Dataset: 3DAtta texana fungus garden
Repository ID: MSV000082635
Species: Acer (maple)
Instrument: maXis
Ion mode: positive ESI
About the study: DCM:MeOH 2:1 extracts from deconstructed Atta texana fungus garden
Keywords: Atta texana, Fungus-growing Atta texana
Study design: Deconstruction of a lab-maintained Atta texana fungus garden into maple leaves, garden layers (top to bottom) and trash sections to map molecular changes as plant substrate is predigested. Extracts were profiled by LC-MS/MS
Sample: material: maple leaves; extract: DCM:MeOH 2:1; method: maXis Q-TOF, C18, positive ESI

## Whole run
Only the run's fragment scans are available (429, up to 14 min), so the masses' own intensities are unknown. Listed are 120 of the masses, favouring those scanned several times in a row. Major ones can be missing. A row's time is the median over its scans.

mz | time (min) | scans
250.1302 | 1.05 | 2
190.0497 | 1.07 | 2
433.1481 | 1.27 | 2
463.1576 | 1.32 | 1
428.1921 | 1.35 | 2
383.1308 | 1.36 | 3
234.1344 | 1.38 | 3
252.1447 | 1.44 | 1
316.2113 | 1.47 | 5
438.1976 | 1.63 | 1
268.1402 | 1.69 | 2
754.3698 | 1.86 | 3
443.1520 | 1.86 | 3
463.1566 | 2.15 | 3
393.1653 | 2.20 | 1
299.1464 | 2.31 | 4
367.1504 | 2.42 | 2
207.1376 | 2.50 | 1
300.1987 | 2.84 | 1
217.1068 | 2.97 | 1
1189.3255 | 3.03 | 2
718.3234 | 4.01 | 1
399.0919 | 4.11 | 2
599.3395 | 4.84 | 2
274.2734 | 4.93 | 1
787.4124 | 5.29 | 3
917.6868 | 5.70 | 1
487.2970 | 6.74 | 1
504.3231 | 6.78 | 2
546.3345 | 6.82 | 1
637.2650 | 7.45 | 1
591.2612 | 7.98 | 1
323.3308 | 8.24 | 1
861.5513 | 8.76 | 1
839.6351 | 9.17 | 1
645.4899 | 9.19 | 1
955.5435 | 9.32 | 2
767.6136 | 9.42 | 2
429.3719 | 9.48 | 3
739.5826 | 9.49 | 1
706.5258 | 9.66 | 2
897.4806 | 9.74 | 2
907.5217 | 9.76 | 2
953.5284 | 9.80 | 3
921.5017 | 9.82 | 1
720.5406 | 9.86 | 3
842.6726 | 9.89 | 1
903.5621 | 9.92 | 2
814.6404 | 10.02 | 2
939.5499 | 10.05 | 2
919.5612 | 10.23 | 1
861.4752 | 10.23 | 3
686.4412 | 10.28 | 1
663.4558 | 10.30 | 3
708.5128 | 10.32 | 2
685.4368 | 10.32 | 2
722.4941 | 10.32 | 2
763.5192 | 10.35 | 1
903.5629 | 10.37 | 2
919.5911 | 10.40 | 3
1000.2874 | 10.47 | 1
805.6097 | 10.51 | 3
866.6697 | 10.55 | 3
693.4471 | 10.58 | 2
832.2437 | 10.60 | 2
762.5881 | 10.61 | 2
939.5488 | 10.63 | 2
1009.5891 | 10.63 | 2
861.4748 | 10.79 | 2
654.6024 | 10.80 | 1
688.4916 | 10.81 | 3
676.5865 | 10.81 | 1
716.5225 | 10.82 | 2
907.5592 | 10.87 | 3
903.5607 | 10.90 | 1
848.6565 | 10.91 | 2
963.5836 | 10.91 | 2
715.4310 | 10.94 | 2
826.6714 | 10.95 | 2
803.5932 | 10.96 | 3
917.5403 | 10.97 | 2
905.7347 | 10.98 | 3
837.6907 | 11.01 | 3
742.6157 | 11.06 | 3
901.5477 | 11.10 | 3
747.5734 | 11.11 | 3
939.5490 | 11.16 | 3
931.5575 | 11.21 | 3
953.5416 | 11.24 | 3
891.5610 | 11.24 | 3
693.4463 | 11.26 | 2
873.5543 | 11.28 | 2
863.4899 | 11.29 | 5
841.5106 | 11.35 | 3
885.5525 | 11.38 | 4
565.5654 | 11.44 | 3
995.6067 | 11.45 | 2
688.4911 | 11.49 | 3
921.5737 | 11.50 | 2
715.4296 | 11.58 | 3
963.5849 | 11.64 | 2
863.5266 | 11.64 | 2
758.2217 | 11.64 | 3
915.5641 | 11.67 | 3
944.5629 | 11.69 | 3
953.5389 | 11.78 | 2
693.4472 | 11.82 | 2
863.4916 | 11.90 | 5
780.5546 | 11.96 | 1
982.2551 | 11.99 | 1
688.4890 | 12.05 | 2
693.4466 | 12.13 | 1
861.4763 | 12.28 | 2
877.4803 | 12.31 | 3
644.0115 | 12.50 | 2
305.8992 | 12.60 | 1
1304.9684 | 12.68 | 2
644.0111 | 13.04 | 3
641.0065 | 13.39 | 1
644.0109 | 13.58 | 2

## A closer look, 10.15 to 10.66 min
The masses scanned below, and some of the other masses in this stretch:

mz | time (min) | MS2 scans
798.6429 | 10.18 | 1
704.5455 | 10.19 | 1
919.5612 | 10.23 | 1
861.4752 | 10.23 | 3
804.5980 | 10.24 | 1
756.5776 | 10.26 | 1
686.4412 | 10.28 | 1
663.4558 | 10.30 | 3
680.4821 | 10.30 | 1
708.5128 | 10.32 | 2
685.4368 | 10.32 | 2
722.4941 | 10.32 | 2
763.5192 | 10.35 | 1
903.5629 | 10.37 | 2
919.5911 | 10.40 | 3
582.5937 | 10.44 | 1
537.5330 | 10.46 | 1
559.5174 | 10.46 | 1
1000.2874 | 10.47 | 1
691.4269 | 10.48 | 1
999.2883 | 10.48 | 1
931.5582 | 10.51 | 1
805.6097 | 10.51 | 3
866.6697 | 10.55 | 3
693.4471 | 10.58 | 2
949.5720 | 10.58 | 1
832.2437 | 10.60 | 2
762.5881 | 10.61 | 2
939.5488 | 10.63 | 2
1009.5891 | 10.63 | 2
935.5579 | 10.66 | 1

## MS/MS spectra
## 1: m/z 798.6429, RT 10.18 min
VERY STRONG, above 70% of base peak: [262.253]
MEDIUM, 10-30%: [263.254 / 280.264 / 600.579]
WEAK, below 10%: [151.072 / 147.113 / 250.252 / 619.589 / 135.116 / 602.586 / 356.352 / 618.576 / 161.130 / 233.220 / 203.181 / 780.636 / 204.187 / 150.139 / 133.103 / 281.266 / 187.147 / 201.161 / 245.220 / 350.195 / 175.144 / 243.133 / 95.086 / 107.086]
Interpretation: Likely formula C46H87NO9 ([M+H]+, ion C46H88NO9+). Confidence 0.89.
Peak formulas, by exact mass:
135.116 = C10H15+
187.147 = C14H19+
250.252 = C17H32N+
262.253 = C18H32N+
280.264 = C18H34NO+
356.352 = C22H46NO2+
600.579 = C41H76O2+•
602.586 = C40H76NO2+ loss of C6H12O7
780.636 = C46H86NO8+ loss of H2O

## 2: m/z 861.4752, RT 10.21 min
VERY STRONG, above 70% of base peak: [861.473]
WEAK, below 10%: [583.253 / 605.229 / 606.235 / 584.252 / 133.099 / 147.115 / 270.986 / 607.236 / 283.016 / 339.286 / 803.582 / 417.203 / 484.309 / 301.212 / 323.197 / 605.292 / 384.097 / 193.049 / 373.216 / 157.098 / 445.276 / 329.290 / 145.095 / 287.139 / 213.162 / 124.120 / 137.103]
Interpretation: Not annotated.

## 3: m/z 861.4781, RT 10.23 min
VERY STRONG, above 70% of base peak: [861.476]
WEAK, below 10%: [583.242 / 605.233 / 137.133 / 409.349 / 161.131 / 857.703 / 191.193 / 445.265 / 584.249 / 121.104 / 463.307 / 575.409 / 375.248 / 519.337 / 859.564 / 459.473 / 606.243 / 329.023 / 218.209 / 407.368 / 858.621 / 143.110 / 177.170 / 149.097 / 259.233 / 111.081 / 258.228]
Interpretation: Fragments with one fitting formula: 149.097 C10H13O+, 137.133 C10H17+, 111.081 C7H11O+.

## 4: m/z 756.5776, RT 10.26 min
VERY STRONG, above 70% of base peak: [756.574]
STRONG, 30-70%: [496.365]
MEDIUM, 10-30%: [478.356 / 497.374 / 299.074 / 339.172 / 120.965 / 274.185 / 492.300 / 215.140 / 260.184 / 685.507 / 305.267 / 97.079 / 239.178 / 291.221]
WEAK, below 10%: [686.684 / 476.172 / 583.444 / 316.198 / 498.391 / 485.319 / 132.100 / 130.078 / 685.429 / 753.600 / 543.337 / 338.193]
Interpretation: Ion formula probably C46H78NO7+.

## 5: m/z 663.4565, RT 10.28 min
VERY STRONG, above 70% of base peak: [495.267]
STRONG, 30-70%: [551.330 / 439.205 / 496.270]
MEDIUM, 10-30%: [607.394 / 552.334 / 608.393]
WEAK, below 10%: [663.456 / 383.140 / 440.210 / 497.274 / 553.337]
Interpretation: [M+H]+, C42H63O4P, CC(C)(C)c1ccc(OP(=O)(Oc2ccc(C(C)(C)C)cc2C(C)(C)C)Oc2ccc(C(C)(C)C)cc2C(C)(C)C)c(C(C)(C)C)c1, Tris(2,4-di-tert-butylphenyl)phosphate [level 2].
Peak formulas, by exact mass:
383.140 = C22H24O4P+
439.205 = C26H32O4P+
495.267 = C30H40O4P+ loss of C12H24
551.330 = C34H48O4P+ loss of C8H16
607.394 = C38H56O4P+ loss of C4H8
663.456 = C42H64O4P+ precursor

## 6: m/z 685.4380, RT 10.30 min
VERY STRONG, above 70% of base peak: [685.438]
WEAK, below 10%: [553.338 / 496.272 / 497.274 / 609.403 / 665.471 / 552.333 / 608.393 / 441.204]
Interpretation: Comes out with scan 5, and together they fit one molecule, C42H63O4P, as [M+H]+ there and [M+Na]+ here. Likely Tris(2,4-di-tert-butylphenyl)phosphate, CC(C)(C)c1ccc(OP(=O)(Oc2ccc(C(C)(C)C)cc2C(C)(C)C)Oc2ccc(C(C)(C)C)cc2C(C)(C)C)c(C(C)(C)C)c1 (C42H63O4P, [M+Na]+). Another ion of the same compound would help confirm this. Confidence 0.73.
Peak formulas, by exact mass:
553.338 = C32H51NaO4P+ loss of C10H12
608.393 = C36H58NaO4P+•
685.438 = C42H63NaO4P+ precursor

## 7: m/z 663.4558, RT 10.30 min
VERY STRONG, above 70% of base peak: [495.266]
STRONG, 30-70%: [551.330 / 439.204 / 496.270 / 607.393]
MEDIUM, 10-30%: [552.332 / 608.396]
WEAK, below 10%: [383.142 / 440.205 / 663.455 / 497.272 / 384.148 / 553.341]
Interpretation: [M+H]+ of Tris(2,4-di-tert-butylphenyl)phosphate (C42H63O4P); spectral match. CC(C)(C)c1ccc(OP(=O)(Oc2ccc(C(C)(C)C)cc2C(C)(C)C)Oc2ccc(C(C)(C)C)cc2C(C)(C)C)c(C(C)(C)C)c1.
Peak formulas, by exact mass:
383.142 = C22H24O4P+
439.204 = C26H32O4P+
495.266 = C30H40O4P+ loss of C12H24
551.330 = C34H48O4P+ loss of C8H16
607.393 = C38H56O4P+ loss of C4H8
663.455 = C42H64O4P+ precursor

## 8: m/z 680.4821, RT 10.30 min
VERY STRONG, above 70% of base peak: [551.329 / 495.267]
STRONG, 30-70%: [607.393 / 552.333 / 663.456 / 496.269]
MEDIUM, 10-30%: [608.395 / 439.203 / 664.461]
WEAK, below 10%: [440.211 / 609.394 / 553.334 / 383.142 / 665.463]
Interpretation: Appears at about the same time as scan 5, and the two masses fit one molecule, C42H63O4P, as [M+H]+ there and [M+NH4]+ here. Likely Tris(2,4-di-tert-butylphenyl)phosphate, CC(C)(C)c1ccc(OP(=O)(Oc2ccc(C(C)(C)C)cc2C(C)(C)C)Oc2ccc(C(C)(C)C)cc2C(C)(C)C)c(C(C)(C)C)c1 (C42H63O4P, [M+NH4]+). Confidence 0.80.
Candidates for C42H63O4P [M+NH4]+, with the chance of each:
0.80 Tris(2,4-di-tert-butylphenyl)phosphate, CC(C)(C)c1ccc(OP(=O)(Oc2ccc(C(C)(C)C)cc2C(C)(C)C)Oc2ccc(C(C)(C)C)cc2C(C)(C)C)c(C(C)(C)C)c1
0.20 not listed
Peak formulas, by exact mass:
439.203 = C26H32O4P+
495.267 = C30H40O4P+ loss of C12H27N
551.329 = C34H48O4P+ loss of C8H19N
607.393 = C38H56O4P+ loss of C4H11N
663.456 = C42H64O4P+ loss of NH3
664.461 = C42H65O4P+•

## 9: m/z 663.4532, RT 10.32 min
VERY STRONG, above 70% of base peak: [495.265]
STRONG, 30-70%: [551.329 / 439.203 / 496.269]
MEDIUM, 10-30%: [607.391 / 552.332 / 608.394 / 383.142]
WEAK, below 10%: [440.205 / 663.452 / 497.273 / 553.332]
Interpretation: C42H63O4P, seen as [M+H]+. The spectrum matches Tris(2,4-di-tert-butylphenyl)phosphate, CC(C)(C)c1ccc(OP(=O)(Oc2ccc(C(C)(C)C)cc2C(C)(C)C)Oc2ccc(C(C)(C)C)cc2C(C)(C)C)c(C(C)(C)C)c1 (MSI level 2).
Peak formulas, by exact mass:
383.142 = C22H24O4P+
439.203 = C26H32O4P+
495.265 = C30H40O4P+ loss of C12H24
551.329 = C34H48O4P+ loss of C8H16
607.391 = C38H56O4P+ loss of C4H8
663.452 = C42H64O4P+ precursor

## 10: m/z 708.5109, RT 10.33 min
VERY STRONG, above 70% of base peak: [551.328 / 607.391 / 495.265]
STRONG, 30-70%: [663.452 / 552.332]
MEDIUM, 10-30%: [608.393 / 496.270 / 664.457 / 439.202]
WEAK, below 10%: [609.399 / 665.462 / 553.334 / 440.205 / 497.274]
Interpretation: Neutral losses: C2H7N to 663.452. Candidate ion formulas, none certain: C37H76NO7P2+ 0.13.

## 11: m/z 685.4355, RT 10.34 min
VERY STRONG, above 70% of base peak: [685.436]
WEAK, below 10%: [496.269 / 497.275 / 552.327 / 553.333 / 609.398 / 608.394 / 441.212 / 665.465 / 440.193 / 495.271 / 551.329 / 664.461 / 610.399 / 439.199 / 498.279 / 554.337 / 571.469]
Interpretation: Comes out with scan 5, and together they fit one molecule, C42H63O4P, as [M+H]+ there and [M+Na]+ here. The ion is then C42H63NaO4P+.

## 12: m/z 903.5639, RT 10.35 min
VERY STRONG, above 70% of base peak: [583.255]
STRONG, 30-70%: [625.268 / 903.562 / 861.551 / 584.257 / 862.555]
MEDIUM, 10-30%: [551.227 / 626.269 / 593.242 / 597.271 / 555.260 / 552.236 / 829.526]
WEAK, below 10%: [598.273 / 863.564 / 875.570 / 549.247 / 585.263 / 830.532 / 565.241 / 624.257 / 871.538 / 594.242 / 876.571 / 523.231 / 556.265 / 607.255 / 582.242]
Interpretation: Ion formula probably C55H75N4O7+. The call may need more than this one scan. Confidence 0.61.
Candidates for C55H74N4O7 [M+H]+, with the chance of each:
0.10 C=Cc1c(C)c2cc3nc(c4c5nc(cc6[nH]c(cc1[nH]2)c(C)c6CC)C(C)=C5C(=O)OC4(O)C(=O)OC)C(CCC(=O)OCC=C(C)CCCC(C)CCCC(C)CCCC(C)C)C3C
0.90 not listed
Peak formulas, by exact mass:
549.247 = C33H33N4O4+
551.227 = C32H31N4O5+
552.236 = C34H34NO6+
565.241 = C33H33N4O5+
583.255 = C33H35N4O6+
593.242 = C34H33N4O6+
597.271 = C34H37N4O6+
607.255 = C35H35N4O6+
625.268 = C35H37N4O7+
829.526 = C52H69N4O5+ loss of C3H6O2
830.532 = C54H72NO6+ loss of CH3N3O
861.551 = C53H73N4O6+ loss of C2H2O
862.555 = C53H74N4O6+•
871.538 = C54H71N4O6+ loss of CH4O
875.570 = C54H75N4O6+ loss of CO
903.562 = C55H75N4O7+ precursor

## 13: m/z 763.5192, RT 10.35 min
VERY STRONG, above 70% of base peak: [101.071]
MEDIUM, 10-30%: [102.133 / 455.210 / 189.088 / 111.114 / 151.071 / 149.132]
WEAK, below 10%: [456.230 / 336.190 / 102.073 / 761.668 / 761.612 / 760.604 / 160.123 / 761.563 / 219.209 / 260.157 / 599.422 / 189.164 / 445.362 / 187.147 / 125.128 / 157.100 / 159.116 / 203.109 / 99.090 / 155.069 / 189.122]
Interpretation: Fragments with one fitting formula: 159.116 C12H15+, 157.100 C12H13+, 149.132 C11H17+, 101.071 C4H9N2O+.

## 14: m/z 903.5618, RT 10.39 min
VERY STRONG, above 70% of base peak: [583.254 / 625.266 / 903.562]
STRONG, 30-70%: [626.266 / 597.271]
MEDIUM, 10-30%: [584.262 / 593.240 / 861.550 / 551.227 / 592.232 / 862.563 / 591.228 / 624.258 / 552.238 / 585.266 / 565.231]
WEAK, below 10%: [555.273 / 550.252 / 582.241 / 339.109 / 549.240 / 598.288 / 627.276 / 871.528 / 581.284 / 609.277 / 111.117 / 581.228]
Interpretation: Ion formula probably C55H75N4O7+. The call may need more than this one scan. Confidence 0.63.
Peak formulas, by exact mass:
111.117 = C8H15+
339.109 = C17H15N4O4+
549.240 = C34H33N2O5+
550.252 = C30H36N3O7+
551.227 = C32H31N4O5+
552.238 = C34H34NO6+
565.231 = C34H33N2O6+
581.228 = C34H33N2O7+
583.254 = C33H35N4O6+
584.262 = C35H38NO7+
592.232 = C36H34NO7+
593.240 = C34H33N4O6+
597.271 = C34H37N4O6+
598.288 = C35H40N3O6+
624.258 = C35H36N4O7+•
625.266 = C35H37N4O7+
861.550 = C53H73N4O6+ loss of C2H2O
862.563 = C53H74N4O6+•
903.562 = C55H75N4O7+ precursor

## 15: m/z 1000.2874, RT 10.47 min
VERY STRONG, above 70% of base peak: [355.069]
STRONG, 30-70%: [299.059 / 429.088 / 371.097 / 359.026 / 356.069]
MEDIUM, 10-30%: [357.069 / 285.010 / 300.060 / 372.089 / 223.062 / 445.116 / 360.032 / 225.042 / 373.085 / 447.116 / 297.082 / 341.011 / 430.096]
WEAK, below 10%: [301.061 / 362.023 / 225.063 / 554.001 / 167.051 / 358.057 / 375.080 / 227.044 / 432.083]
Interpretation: Likely siloxane background ion. Confidence 0.95.

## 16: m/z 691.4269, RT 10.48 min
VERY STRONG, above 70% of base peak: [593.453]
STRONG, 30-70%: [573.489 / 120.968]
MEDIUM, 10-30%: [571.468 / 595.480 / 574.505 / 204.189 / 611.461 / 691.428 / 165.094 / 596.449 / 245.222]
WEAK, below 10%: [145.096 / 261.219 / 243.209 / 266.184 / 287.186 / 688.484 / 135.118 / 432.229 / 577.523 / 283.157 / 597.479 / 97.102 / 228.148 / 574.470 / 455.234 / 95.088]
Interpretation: Neutral losses: HPO3 to 611.461. Fragments with one fitting formula: 135.118 C10H15+, 97.102 C7H13+.

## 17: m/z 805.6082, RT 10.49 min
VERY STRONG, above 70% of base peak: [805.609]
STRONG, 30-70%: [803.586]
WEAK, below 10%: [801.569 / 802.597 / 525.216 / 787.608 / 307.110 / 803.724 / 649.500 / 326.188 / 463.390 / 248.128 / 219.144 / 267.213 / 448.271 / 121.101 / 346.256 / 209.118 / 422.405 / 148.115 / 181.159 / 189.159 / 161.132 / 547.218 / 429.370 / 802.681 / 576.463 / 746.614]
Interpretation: Fragments with one fitting formula: 161.132 C12H17+, 121.101 C9H13+.

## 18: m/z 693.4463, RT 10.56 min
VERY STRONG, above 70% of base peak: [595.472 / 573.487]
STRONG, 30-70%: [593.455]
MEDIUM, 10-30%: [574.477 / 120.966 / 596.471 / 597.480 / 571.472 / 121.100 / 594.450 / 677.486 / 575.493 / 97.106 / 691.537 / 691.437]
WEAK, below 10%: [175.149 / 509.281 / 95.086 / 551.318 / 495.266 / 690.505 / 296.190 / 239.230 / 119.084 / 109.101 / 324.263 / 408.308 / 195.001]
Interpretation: Neutral losses: H3PO4 to 595.472. Fragments with one fitting formula: 109.101 C8H13+.

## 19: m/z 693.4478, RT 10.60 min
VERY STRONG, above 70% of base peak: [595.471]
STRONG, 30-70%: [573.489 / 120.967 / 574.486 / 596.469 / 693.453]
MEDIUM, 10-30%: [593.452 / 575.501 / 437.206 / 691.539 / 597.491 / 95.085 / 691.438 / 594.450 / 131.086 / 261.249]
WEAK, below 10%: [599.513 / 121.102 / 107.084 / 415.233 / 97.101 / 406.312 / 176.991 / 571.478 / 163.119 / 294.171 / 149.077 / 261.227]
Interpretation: Neutral losses: H3PO4 to 595.471. Fragments with one fitting formula: 131.086 C10H11+, 97.101 C7H13+, 95.085 C7H11+.

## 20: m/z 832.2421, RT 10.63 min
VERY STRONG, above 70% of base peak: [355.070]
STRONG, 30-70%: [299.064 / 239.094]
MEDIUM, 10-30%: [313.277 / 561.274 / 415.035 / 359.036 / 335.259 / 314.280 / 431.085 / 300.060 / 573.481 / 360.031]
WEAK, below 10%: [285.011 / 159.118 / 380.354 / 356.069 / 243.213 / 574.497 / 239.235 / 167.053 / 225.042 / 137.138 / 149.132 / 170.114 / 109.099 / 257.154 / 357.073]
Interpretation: Likely siloxane background ion. This scan alone may not settle the call. Confidence 0.93.

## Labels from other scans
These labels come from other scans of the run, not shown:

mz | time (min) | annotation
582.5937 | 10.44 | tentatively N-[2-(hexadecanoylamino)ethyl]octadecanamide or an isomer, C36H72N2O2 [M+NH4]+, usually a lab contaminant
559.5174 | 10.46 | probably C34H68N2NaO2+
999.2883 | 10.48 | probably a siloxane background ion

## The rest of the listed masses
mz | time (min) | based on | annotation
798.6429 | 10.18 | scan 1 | probably C46H87NO9 [M+H]+
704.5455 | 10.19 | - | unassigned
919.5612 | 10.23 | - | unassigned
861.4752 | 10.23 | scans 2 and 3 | unassigned
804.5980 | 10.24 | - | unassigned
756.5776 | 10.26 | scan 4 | tentatively C46H78NO7+
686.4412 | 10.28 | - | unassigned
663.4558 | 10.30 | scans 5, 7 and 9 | putatively Tris(2,4-di-tert-butylphenyl)phosphate, C42H63O4P [M+H]+, usually a lab contaminant
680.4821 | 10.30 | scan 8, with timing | probably [M+NH4]+ of the molecule that gives 663.4558 (putatively Tris(2,4-di-tert-butylphenyl)phosphate), usually a lab contaminant
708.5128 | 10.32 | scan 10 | unassigned
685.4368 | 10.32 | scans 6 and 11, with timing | probably [M+Na]+ of the molecule that gives 663.4558 (putatively Tris(2,4-di-tert-butylphenyl)phosphate), usually a lab contaminant
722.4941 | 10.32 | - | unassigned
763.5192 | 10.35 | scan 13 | unassigned
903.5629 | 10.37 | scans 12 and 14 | tentatively C55H75N4O7+
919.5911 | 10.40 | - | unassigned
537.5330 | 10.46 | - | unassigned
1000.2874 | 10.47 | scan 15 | probably a siloxane background ion
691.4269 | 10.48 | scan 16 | unassigned
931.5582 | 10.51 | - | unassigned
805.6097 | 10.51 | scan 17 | unassigned
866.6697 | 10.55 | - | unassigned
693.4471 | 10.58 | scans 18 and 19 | unassigned
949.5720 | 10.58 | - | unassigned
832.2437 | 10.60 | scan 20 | probably a siloxane background ion
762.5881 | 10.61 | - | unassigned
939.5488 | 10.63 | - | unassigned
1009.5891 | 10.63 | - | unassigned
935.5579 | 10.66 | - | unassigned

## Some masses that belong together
- At 10.30 min, 3 masses probably come from one molecule, putatively Tris(2,4-di-tert-butylphenyl)phosphate (C42H63O4P), usually a lab contaminant: 663.4558 [M+H]+, 685.4368 [M+Na]+ and 680.4821 [M+NH4]+.